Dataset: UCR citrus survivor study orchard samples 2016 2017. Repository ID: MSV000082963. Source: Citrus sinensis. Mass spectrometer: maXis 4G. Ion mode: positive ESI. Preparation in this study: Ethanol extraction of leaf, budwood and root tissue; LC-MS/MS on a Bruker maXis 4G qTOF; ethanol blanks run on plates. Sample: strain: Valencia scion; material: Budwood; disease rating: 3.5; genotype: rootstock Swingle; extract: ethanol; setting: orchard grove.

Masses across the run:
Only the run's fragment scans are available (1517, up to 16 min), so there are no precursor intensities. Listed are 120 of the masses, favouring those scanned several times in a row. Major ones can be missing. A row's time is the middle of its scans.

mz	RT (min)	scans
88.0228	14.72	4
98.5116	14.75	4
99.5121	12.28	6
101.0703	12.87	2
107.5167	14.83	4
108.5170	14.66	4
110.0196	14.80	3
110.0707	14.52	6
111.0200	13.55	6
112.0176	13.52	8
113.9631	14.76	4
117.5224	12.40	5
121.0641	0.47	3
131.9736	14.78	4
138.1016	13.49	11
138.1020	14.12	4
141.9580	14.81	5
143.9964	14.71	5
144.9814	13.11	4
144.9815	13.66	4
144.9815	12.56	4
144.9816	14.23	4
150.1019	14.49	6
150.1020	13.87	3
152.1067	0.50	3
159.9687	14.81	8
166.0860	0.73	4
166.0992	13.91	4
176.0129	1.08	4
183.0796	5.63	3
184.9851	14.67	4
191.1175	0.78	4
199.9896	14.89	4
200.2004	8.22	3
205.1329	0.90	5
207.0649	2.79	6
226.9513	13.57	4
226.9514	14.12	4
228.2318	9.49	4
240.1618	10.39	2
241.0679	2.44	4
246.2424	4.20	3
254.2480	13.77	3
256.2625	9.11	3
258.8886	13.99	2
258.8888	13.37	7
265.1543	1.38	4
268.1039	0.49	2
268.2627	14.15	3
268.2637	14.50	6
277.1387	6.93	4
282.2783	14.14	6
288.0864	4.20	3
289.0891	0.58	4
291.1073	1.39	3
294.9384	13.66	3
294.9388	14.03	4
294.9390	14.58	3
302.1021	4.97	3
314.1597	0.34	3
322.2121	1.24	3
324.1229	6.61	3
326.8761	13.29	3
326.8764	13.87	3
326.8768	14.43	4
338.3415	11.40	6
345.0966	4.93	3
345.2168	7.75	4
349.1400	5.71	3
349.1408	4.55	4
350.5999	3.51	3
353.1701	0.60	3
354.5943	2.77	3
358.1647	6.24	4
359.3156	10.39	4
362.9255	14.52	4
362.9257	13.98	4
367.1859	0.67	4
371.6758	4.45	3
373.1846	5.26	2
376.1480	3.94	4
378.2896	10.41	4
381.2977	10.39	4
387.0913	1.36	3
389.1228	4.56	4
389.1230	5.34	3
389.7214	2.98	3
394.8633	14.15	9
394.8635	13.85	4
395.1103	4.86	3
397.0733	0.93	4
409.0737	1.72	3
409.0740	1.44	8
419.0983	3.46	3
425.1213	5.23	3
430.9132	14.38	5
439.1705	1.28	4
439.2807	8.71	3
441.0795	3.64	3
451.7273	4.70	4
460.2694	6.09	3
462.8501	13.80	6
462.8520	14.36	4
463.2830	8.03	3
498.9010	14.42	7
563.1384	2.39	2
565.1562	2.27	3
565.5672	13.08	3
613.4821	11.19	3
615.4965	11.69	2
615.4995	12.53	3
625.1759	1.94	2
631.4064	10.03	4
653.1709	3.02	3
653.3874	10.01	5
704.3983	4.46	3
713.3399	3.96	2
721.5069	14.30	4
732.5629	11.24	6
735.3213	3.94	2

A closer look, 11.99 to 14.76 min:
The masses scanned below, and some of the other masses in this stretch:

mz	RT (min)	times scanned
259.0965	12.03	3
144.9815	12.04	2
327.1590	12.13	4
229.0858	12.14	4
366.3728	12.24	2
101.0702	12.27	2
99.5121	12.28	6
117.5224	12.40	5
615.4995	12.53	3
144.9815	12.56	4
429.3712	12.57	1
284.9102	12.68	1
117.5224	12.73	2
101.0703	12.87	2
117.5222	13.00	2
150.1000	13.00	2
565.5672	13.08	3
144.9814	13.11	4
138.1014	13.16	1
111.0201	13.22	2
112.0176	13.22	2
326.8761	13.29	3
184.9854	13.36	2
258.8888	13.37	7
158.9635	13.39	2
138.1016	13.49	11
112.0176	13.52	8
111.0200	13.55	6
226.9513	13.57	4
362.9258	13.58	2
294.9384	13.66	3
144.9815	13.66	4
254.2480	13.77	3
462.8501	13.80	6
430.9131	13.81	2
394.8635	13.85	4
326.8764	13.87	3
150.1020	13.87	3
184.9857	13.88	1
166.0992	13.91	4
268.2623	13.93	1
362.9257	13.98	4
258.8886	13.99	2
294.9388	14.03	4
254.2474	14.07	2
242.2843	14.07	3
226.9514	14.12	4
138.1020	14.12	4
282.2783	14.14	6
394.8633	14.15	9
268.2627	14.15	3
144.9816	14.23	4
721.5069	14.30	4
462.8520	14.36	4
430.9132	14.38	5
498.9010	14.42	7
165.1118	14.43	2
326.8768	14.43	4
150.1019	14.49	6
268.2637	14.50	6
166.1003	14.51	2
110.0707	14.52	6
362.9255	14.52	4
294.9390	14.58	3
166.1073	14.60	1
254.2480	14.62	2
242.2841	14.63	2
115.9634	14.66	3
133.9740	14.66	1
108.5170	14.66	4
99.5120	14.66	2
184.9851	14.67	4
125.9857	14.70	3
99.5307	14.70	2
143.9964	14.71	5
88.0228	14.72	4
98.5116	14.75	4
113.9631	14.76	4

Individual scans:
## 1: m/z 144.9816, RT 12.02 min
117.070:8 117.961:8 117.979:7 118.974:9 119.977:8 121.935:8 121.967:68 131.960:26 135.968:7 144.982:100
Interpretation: Tentative composition C2H7ClO3P+. This scan alone may not settle the call.

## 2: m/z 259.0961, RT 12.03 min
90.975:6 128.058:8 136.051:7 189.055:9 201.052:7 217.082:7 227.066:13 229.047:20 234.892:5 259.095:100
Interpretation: The ion is C15H15O4+.

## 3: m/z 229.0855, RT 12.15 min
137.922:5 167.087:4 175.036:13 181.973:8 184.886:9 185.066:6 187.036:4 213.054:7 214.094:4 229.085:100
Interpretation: The ion is C14H13O3+.

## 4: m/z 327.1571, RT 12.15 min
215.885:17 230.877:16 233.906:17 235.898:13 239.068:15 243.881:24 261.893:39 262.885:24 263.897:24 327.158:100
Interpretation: Tentative composition C20H23O4+. This scan alone may not settle the call. Much of the strong signal is not assigned to this ion.

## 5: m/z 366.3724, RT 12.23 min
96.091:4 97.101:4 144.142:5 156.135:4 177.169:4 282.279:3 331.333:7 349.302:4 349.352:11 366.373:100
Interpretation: Tentative composition C24H48NO+.

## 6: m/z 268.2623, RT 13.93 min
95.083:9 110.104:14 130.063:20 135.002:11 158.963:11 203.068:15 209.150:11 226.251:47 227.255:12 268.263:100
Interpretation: The ion is C17H34NO+. This scan alone may not settle the call.

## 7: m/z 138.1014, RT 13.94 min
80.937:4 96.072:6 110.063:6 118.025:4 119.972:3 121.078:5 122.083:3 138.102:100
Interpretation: The ion is C7H12N3+. This scan alone may not settle the call.

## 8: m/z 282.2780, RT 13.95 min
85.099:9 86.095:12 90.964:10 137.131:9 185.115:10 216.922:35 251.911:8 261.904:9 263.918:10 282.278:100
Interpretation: Tentative composition C18H36NO+. This scan alone may not settle the call.

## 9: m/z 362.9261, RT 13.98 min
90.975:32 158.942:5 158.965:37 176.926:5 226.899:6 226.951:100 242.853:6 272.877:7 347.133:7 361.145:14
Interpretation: Reads as salt cluster ion. Estimated probability 0.80.

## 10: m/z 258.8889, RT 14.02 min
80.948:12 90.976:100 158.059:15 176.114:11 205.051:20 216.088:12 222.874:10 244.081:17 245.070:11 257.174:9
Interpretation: Reads as salt cluster ion (CH5O4Cl2Na3K+). This scan alone may not settle the call. Estimated probability 0.94.

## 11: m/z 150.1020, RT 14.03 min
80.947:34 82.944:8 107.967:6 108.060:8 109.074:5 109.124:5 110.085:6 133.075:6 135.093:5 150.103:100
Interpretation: The ion is C8H12N3+. This scan alone may not settle the call.

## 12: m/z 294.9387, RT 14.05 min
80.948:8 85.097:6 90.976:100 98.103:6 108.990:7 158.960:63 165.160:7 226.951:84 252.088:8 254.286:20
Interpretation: Reads as salt cluster ion. Estimated probability 0.97.

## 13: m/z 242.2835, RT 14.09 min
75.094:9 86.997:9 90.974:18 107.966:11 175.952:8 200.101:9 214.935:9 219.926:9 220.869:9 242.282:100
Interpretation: Tentative composition C16H36N+. This scan alone may not settle the call.

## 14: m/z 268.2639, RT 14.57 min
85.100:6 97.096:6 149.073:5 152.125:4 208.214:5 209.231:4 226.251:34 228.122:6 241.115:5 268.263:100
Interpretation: Tentative composition C17H34NO+. Estimated probability 0.62.
Assigned peaks: 85.100 C6H13+; 226.251 C15H32N+; 268.263 C17H34NO+ precursor

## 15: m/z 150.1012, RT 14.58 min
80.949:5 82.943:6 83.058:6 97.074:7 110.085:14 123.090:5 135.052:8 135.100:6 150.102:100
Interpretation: Tentative composition C8H12N3+. This scan alone may not settle the call.

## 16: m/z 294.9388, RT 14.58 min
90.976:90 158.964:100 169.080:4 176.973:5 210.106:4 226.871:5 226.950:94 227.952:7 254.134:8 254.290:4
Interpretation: Reads as salt cluster ion. Estimated probability 0.97.

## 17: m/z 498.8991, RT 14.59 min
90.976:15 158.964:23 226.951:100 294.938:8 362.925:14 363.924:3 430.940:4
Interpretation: Reads as salt cluster ion. Estimated probability 0.80.

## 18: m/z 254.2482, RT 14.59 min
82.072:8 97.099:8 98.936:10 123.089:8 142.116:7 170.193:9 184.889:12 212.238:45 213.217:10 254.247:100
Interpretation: Tentative composition C16H32NO+.

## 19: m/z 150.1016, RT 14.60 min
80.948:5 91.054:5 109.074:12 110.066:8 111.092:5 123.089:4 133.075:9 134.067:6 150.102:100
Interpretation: Tentative composition C8H12N3+. This scan alone may not settle the call.

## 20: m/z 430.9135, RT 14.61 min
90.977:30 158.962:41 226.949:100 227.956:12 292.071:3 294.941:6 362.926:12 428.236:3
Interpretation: Reads as salt cluster ion. Estimated probability 0.80.

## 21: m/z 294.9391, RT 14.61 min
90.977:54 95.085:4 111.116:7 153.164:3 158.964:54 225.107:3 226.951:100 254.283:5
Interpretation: Reads as salt cluster ion. Estimated probability 0.97.

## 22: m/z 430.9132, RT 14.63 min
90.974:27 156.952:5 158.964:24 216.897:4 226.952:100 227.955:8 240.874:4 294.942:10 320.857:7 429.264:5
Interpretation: Reads as salt cluster ion. Estimated probability 0.80.

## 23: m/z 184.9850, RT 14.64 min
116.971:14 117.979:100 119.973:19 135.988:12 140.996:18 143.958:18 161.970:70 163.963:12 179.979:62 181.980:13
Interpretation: Reads as inorganic or metal-containing ion. Estimated probability 0.80.

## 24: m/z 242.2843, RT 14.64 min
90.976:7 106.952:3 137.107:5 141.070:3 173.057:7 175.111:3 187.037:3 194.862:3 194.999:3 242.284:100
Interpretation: Tentative composition C16H36N+.

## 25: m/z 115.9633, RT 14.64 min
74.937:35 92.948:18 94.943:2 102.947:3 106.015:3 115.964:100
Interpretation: Reads as inorganic or metal-containing ion. Estimated probability 0.80.

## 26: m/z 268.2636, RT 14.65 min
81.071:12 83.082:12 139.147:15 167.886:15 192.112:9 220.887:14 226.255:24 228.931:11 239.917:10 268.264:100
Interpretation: Tentative composition C17H34NO+. This scan alone may not settle the call.

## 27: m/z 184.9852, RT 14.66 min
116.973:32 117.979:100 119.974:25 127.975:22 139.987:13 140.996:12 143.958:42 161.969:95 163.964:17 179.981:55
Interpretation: Reads as inorganic or metal-containing ion. Estimated probability 0.80.

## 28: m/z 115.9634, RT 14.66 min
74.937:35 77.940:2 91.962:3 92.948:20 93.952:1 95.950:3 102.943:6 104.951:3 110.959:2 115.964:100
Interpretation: Reads as inorganic or metal-containing ion. This scan alone may not settle the call. Estimated probability 0.78.

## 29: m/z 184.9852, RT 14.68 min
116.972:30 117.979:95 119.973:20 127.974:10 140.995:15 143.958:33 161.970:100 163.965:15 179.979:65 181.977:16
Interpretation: Reads as inorganic or metal-containing ion. Estimated probability 0.80.

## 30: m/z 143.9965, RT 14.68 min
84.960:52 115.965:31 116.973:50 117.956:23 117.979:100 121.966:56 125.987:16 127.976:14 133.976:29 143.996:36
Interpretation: Reads as inorganic or metal-containing ion. Estimated probability 0.80.

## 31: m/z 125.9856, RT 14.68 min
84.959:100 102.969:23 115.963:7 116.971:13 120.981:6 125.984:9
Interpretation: Reads as inorganic or metal-containing ion. Estimated probability 0.80.

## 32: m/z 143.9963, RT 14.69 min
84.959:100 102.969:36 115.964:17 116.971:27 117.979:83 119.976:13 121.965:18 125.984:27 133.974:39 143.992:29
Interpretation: Reads as inorganic or metal-containing ion. Estimated probability 0.80.

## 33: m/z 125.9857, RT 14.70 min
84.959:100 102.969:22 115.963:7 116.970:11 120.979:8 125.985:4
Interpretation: Reads as inorganic or metal-containing ion. Estimated probability 0.80.

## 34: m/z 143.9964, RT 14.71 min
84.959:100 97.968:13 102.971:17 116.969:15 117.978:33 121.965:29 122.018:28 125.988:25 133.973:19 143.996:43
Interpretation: Reads as inorganic or metal-containing ion. Estimated probability 0.80.

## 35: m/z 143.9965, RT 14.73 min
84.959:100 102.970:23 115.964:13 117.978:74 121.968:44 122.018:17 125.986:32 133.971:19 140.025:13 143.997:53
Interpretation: Reads as inorganic or metal-containing ion. Estimated probability 0.80.

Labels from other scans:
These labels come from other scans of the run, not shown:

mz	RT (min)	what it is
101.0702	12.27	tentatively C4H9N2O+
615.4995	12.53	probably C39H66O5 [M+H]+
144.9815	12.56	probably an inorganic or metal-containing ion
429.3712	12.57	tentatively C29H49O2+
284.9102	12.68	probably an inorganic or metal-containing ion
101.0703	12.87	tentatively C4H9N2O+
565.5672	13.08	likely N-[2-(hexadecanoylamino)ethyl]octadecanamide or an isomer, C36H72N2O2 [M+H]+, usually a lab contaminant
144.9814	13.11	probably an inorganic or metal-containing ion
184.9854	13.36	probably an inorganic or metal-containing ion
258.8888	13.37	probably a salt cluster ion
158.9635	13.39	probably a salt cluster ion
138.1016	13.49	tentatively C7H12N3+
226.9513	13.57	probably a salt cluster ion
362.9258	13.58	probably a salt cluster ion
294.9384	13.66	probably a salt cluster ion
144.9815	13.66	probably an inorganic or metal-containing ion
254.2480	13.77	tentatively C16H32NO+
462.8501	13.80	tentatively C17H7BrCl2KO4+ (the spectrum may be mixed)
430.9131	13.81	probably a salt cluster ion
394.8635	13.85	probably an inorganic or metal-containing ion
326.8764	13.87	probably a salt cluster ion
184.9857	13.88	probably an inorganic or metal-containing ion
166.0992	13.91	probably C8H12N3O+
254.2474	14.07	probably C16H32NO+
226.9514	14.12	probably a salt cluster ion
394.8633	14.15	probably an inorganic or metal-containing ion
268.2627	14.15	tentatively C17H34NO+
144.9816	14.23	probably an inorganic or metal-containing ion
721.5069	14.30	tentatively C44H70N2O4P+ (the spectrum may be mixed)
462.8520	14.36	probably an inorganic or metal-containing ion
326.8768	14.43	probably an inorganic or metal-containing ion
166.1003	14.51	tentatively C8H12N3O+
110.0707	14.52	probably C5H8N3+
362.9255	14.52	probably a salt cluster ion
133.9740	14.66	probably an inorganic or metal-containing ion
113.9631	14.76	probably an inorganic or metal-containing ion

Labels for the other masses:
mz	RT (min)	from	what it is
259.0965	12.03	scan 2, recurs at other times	probably C15H15O4+ (perhaps background, or a peak's tail)
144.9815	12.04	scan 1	tentatively C2H7ClO3P+
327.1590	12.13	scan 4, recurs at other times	tentatively C20H23O4+ (the spectrum may be mixed) (perhaps background, or a peak's tail)
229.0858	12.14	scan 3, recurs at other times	probably C14H13O3+ (perhaps background, or a peak's tail)
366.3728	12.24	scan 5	tentatively C24H48NO+
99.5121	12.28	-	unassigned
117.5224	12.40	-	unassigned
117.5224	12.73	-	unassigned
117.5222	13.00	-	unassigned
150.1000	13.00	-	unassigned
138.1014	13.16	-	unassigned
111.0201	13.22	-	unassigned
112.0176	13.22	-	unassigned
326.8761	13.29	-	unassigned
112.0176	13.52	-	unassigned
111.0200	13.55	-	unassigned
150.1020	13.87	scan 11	probably C8H12N3+
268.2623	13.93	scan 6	probably C17H34NO+
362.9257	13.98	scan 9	probably a salt cluster ion
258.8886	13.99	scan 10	probably a salt cluster ion
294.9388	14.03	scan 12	probably a salt cluster ion
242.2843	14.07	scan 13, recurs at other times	tentatively C16H36N+ (perhaps background, or a peak's tail)
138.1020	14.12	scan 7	probably C7H12N3+
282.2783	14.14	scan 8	tentatively C18H36NO+
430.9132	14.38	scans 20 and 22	probably a salt cluster ion
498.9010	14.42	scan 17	probably a salt cluster ion
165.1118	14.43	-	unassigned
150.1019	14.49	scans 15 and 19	tentatively C8H12N3+
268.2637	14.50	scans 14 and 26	tentatively C17H34NO+
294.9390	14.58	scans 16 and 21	probably a salt cluster ion
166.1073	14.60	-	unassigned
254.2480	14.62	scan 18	tentatively C16H32NO+
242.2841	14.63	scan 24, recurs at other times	tentatively C16H36N+ (perhaps background, or a peak's tail)
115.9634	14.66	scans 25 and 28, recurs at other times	probably an inorganic or metal-containing ion (perhaps background, or a peak's tail)
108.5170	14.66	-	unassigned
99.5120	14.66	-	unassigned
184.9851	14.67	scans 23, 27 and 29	probably an inorganic or metal-containing ion
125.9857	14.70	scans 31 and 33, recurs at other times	probably an inorganic or metal-containing ion (perhaps background, or a peak's tail)
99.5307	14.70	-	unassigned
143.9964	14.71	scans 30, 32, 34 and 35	probably an inorganic or metal-containing ion
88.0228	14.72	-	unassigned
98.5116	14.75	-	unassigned